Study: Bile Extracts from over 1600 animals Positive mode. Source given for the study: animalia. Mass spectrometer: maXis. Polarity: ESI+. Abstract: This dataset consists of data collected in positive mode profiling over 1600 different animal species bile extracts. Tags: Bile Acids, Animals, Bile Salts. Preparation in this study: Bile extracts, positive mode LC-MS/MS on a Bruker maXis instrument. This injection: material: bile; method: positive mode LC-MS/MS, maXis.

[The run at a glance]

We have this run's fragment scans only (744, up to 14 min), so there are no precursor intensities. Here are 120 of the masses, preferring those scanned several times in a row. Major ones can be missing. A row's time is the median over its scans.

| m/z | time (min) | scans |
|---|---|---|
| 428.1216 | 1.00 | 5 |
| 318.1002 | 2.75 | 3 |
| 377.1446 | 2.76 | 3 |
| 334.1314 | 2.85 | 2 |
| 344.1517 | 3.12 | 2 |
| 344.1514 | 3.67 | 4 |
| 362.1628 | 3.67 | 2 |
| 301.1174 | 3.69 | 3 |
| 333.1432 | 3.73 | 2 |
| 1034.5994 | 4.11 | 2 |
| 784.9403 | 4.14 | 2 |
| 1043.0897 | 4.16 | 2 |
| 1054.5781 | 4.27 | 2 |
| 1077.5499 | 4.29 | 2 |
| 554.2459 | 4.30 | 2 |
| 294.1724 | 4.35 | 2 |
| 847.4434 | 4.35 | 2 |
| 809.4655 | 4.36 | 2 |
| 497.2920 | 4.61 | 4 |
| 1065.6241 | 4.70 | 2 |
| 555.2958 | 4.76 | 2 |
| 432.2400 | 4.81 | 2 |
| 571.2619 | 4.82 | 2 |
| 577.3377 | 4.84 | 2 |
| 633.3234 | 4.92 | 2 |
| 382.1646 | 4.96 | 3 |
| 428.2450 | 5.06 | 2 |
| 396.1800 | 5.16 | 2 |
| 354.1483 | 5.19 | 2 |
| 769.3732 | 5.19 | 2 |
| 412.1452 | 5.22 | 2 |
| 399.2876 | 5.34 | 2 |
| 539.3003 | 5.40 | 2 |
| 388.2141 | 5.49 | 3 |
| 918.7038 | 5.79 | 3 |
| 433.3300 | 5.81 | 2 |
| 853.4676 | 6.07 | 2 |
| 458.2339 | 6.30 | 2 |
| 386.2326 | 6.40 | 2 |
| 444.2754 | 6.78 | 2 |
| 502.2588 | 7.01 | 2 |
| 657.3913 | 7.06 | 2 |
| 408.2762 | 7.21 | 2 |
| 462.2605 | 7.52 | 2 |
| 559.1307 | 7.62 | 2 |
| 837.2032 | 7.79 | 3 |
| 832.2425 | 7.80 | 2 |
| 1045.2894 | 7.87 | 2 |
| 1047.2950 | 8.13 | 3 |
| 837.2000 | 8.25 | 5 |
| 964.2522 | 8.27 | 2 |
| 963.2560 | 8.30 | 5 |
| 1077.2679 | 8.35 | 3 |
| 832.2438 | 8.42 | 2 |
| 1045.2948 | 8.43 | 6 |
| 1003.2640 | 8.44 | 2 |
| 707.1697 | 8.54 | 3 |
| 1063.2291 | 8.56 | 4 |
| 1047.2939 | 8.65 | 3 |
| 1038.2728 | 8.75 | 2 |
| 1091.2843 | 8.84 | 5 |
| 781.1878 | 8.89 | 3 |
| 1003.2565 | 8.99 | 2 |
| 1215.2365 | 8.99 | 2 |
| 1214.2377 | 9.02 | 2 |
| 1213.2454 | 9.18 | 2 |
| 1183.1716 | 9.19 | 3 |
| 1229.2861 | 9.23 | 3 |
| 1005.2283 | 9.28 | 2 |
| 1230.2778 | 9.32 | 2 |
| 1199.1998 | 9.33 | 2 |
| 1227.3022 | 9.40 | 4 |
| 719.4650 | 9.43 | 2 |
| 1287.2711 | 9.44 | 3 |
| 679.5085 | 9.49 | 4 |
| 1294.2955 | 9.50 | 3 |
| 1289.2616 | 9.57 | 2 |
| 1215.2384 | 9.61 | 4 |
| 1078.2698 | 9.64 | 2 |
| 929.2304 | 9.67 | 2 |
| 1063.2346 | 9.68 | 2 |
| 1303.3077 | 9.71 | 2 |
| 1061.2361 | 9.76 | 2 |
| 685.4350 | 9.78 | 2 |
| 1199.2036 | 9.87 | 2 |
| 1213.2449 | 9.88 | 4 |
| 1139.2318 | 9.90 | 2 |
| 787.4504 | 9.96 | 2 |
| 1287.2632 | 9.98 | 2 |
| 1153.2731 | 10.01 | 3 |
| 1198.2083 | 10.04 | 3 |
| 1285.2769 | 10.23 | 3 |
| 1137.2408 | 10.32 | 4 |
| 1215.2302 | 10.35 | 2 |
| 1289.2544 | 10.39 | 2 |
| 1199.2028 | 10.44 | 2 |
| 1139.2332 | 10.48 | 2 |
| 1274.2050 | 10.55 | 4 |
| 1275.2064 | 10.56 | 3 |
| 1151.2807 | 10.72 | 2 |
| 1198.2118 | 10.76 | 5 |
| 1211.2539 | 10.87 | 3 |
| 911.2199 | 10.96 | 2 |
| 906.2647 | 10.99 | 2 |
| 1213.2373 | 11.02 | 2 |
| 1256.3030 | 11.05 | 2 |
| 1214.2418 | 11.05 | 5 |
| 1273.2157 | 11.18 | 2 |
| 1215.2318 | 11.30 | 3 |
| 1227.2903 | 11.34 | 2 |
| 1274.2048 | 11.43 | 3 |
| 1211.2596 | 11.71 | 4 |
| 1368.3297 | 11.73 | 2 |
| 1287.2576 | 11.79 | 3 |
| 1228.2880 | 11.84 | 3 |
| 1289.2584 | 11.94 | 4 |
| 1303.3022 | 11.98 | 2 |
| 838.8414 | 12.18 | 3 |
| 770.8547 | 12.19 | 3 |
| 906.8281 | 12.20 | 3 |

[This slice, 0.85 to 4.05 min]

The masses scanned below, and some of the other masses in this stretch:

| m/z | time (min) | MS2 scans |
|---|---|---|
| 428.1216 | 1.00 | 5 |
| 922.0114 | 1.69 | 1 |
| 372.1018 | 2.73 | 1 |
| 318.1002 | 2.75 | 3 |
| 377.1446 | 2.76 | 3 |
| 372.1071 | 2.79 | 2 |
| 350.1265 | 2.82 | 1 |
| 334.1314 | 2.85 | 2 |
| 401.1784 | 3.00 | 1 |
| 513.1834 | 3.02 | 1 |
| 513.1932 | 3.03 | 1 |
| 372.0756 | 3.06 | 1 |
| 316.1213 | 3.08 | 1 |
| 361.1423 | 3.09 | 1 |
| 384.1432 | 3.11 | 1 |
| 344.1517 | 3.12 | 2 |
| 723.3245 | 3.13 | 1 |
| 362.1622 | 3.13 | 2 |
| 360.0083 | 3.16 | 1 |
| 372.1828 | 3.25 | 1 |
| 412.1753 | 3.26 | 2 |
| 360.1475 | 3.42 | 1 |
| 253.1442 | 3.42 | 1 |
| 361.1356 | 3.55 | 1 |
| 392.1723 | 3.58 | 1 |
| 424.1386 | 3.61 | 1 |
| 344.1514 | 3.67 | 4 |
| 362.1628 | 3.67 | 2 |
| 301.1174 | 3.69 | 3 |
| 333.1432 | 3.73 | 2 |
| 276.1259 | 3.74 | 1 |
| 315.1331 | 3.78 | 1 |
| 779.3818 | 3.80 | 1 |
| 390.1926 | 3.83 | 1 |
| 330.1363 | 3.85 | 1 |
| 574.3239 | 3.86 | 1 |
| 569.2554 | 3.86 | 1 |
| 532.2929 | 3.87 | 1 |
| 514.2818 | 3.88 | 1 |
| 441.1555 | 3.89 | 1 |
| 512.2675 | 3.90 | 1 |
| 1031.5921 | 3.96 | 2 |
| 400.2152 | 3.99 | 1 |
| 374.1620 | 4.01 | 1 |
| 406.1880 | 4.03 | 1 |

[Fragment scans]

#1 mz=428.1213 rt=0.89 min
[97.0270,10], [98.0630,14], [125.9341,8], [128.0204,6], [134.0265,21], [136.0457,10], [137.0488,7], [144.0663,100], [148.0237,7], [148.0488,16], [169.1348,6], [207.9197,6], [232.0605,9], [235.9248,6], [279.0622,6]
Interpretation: Ion formula C16H22N5O7S+; adduct and structure open. A better scan would help confirm this.

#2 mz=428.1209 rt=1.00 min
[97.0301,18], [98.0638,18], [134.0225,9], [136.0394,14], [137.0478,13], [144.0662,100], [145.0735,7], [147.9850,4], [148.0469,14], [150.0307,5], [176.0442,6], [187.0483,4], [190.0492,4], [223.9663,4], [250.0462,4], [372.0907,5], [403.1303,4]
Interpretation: C16H22N5O7S+; most likely C16H21N5O7S as [M+H]+. No structure assigned. A better scan would help confirm this. (p = 0.89).
Peaks:
  m/z 136.0394 C7H6NO2+
  m/z 137.0478 C7H7NO2+•
  m/z 144.0662 C6H10NO3+
  m/z 176.0442 C8H6N3O2+
Structure candidates for C16H21N5O7S [M+H]+, most likely first:
  CC(=O)NC(CCSCC1OC(n2cnc3c(O)ncnc32)C(O)C1O)C(=O)O (in silico) (0.18)
  something else (0.82)

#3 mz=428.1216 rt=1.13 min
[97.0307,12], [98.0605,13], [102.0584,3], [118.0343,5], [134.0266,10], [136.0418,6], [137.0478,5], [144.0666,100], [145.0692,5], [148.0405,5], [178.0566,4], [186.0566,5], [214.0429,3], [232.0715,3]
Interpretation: C16H22N5O7S+; most likely C16H21N5O7S as [M+H]+. No structure assigned.

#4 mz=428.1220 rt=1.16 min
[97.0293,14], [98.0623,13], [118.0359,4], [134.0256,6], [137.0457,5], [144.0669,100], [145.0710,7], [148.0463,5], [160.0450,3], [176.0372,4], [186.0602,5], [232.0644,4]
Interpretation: C16H22N5O7S+; most likely C16H21N5O7S as [M+H]+. No structure assigned.

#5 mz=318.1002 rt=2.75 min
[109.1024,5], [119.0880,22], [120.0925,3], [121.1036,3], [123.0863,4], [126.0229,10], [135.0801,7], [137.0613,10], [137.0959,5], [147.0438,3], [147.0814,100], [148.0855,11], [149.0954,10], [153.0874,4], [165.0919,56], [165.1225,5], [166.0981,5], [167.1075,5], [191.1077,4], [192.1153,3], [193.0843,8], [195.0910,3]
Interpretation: Ion formula probably C13H20NO6S+. A better scan would help confirm this.

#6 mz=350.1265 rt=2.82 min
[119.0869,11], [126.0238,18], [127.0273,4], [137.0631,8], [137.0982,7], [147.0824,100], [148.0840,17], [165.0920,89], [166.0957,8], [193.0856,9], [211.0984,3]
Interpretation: Ion formula probably C14H24NO7S+. Another ion of the same compound would help confirm this.

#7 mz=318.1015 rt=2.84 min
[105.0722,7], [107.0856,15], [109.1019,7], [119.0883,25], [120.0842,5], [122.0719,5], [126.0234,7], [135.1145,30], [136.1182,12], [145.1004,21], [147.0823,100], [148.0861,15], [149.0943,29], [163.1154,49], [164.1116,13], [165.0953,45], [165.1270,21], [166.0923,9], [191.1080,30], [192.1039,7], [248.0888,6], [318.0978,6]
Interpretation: By mass alone: 145.1004 C11H13+, 109.1019 C8H13+, 107.0856 C8H11+. No confident formula. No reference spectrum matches.

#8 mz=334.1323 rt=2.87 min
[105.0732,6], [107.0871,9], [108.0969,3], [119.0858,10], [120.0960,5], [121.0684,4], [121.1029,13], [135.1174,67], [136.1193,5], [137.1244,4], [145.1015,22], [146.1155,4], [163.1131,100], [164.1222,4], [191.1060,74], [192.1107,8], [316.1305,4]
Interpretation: By mass alone: 145.1015 C11H13+, 135.1174 C10H15+, 119.0858 C9H11+. No confident formula. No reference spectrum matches.

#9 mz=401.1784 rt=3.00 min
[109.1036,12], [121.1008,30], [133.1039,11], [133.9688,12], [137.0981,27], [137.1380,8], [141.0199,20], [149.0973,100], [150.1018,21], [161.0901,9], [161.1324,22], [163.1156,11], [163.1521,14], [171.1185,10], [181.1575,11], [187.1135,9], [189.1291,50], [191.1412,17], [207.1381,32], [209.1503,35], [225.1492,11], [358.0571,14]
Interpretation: By mass alone: 161.1324 C12H17+, 121.1008 C9H13+. No confident formula. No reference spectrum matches.

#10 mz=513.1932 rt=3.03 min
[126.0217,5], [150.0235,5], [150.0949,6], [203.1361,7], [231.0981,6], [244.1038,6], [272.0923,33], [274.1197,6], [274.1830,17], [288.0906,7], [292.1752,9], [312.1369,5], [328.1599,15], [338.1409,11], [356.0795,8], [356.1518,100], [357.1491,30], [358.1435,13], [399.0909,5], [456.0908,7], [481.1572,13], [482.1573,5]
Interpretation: Candidate ion formulas, none certain: C27H28F3N4OS+ 0.17. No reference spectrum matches.

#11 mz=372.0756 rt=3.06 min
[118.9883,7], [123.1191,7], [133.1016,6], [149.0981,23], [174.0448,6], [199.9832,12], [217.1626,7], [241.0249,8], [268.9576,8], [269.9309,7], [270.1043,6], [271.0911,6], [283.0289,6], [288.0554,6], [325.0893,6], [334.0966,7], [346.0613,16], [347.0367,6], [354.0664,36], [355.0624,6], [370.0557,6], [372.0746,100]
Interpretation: Precursor loses H2O to 354.0664. By mass alone: 133.1016 C10H13+. No confident formula. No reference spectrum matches.

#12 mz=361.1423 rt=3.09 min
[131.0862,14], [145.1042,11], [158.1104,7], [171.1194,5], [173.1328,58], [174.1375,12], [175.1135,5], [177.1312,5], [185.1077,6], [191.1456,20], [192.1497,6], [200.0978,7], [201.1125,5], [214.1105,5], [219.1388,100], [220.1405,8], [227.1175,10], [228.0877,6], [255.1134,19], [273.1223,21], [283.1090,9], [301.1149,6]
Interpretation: By mass alone: 173.1328 C13H17+, 131.0862 C10H11+. Candidate ion formulas, none certain: C15H25N2O6S+ 0.21. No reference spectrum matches.

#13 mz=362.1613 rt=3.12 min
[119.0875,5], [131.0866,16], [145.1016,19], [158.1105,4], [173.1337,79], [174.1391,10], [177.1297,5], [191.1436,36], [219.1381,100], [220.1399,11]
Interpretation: Ion formula C16H28NO6S+; adduct and structure open. (p = 0.96).
Peaks:
  m/z 145.1016 C11H13+
  m/z 177.1297 C9H21OS+
  m/z 191.1436 C13H19O+
  m/z 219.1381 C14H19O2+

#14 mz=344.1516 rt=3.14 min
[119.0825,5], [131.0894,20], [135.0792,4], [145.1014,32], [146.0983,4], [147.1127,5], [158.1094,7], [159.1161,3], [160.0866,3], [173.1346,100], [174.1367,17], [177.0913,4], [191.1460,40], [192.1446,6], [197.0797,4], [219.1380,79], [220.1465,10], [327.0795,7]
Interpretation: By mass alone: 145.1014 C11H13+. Candidate ion formulas, none certain: C16H26NO5S+ 0.32. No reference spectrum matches.

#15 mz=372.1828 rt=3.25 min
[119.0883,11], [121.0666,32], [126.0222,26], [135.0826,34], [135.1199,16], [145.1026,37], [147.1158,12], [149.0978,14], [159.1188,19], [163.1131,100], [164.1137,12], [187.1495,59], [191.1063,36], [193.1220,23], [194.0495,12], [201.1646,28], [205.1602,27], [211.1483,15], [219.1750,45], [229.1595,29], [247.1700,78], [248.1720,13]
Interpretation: By mass alone: 147.1158 C11H15+. No confident formula. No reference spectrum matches.

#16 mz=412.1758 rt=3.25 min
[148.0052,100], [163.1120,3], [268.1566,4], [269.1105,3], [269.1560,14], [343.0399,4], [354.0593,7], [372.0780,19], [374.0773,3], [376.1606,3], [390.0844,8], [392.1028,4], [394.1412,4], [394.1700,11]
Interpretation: Ion formula probably C18H31NNaO6S+. (p = 0.56).
Peaks:
  m/z 148.0052 C4H6NO3S+
  m/z 268.1566 C11H26NO4S+
  m/z 269.1560 C15H25O2S+

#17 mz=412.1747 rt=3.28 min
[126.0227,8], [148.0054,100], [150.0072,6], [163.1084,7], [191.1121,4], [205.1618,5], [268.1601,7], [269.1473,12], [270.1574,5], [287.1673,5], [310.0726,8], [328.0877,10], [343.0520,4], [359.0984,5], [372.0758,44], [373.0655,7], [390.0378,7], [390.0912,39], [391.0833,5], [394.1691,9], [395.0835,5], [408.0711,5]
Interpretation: Ion formula probably C18H31NNaO6S+. (p = 0.54).
Peaks:
  m/z 126.0227 C2H8NO3S+
  m/z 148.0054 C4H6NO3S+
  m/z 163.1084 C9H16NaO+
  m/z 205.1618 C11H25OS+
  m/z 287.1673 C15H27O3S+
  m/z 310.0726 C12H17NNaO5S+

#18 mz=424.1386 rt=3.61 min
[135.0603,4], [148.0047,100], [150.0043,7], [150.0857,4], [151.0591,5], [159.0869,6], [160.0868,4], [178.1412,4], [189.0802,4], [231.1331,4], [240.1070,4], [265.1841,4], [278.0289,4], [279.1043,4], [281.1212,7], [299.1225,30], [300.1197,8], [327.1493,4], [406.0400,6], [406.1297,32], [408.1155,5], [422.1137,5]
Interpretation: Ion formula C18H27NNaO7S+; adduct and structure open. Another ion of the same compound would help confirm this.

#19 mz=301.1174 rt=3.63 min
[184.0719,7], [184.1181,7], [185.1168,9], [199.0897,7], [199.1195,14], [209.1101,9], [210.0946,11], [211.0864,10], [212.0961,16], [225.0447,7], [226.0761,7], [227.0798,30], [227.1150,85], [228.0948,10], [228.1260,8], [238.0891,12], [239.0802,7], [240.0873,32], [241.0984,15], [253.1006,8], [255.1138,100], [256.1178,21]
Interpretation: C16H17N2O4+; most likely C16H16N2O4 as [M+H]+. No structure assigned.

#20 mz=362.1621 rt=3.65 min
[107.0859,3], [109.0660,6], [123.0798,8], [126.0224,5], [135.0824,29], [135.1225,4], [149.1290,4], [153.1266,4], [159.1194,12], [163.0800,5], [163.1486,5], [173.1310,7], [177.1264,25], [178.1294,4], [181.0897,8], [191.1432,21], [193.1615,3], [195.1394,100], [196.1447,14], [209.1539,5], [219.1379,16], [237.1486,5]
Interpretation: Ion formula probably C16H28NO6S+. A better scan would help confirm this.

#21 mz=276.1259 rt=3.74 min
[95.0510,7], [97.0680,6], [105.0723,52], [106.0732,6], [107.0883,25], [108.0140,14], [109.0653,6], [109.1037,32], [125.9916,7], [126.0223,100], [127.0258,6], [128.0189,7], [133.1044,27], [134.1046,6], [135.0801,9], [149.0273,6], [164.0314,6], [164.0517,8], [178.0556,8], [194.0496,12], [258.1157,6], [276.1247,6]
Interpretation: By mass alone: 109.0653 C7H9O+. No confident formula. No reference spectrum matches.

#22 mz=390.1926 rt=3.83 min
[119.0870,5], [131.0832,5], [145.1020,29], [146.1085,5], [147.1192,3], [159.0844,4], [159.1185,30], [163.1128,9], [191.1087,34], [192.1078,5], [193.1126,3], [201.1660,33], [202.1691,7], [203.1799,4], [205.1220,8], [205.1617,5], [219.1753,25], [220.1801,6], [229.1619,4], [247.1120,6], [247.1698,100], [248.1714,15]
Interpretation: Ion formula probably C18H32NO6S+. (p = 0.58).
Peaks:
  m/z 191.1087 C9H19O2S+
  m/z 201.1660 C12H25S+
  m/z 205.1220 C13H17O2+
  m/z 205.1617 C11H25OS+
  m/z 247.1698 C16H23O2+

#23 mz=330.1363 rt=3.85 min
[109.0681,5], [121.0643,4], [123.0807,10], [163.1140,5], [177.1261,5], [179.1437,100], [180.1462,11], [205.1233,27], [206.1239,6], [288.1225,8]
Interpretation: Ion formula probably C15H24NO5S+. (p = 0.76).
Peaks:
  m/z 123.0807 C8H11O+
  m/z 163.1140 C8H19OS+
  m/z 177.1261 C12H17O+
  m/z 179.1437 C12H19O+
Structure candidates for C15H25NO6S [M+H-H2O]+, most likely first:
  CCCCCc1cc(C)c(C(O)CC(=O)NCCS(=O)(=O)O)o1 (in silico) (0.11)
  something else (0.89)

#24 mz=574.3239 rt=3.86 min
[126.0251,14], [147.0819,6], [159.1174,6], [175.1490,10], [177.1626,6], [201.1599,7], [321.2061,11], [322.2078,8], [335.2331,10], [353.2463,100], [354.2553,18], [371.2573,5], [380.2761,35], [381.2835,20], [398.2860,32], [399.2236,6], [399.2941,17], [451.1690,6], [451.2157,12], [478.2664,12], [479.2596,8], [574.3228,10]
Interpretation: By mass alone: 159.1174 C12H15+. No confident formula. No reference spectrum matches.

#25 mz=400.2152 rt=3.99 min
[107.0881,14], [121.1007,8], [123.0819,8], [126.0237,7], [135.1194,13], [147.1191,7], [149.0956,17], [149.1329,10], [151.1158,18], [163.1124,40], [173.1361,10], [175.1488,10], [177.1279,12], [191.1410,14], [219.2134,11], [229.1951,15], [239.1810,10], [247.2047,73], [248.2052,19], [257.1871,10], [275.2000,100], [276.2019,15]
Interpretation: Ion formula C20H34NO5S+; adduct and structure open. (p = 0.95).
Peaks:
  m/z 121.1007 C9H13+
  m/z 147.1191 C8H19S+
  m/z 149.0956 C10H13O+
  m/z 149.1329 C11H17+
  m/z 163.1124 C11H15O+
  m/z 173.1361 C10H21S+
  m/z 175.1488 C13H19+
  m/z 177.1279 C12H17O+
  m/z 229.1951 C17H25+
  m/z 247.2047 C17H27O+
  m/z 275.2000 C18H27O2+

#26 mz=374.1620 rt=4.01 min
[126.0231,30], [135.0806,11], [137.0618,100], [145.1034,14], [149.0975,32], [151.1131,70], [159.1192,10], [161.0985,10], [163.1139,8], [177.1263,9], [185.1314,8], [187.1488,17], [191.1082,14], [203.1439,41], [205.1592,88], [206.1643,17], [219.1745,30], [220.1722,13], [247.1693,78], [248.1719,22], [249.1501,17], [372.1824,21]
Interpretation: By mass alone: 135.0806 C9H11O+. No confident formula. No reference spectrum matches.

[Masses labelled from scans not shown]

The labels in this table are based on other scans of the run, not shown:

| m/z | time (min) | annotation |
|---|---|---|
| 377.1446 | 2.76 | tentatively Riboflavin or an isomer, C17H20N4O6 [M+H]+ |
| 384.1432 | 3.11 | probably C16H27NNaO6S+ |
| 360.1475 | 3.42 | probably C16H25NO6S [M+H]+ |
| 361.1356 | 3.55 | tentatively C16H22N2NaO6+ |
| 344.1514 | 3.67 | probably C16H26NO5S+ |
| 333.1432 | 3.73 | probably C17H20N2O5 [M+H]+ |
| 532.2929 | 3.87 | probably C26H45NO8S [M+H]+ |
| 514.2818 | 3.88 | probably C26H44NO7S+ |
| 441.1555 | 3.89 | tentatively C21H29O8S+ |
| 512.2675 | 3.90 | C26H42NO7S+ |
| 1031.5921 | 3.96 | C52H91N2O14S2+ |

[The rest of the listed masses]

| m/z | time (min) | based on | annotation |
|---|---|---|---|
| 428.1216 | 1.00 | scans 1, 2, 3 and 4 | probably C16H21N5O7S [M+H]+ |
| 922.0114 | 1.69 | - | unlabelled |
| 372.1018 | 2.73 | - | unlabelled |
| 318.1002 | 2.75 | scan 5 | tentatively C13H20NO6S+ |
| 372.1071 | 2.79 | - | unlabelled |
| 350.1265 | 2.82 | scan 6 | tentatively C14H24NO7S+ |
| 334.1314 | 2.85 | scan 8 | unlabelled |
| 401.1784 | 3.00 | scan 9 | unlabelled |
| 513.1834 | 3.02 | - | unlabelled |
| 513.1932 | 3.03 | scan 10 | unlabelled |
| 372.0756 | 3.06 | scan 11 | unlabelled |
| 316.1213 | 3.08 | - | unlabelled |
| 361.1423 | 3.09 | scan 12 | unlabelled |
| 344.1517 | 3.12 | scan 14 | unlabelled |
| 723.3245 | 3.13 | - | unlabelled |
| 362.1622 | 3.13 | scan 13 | C16H28NO6S+ |
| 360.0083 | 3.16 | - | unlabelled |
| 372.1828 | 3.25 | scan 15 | unlabelled |
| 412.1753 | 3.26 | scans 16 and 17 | tentatively C18H31NNaO6S+ |
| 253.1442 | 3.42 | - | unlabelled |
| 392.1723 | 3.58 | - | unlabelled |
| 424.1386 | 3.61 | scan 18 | probably C18H27NNaO7S+ |
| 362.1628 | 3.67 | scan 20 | tentatively C16H28NO6S+ |
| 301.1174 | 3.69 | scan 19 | probably C16H16N2O4 [M+H]+ |
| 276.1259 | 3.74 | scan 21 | unlabelled |
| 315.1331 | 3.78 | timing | probably [M+H-H2O]+ of the molecule that gives 333.1432 (C17H20N2O5) |
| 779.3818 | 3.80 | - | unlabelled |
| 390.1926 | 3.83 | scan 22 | tentatively C18H32NO6S+ |
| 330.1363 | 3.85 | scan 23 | tentatively C15H24NO5S+ |
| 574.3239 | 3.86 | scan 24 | unlabelled |
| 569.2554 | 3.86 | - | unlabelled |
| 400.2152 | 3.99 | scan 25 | C20H34NO5S+ |
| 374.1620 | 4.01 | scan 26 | unlabelled |
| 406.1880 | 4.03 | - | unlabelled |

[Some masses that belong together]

- At 3.73 min, 2 masses probably come from one molecule, C17H20N2O5: 333.1432 [M+H]+ and 315.1331 [M+H-H2O]+.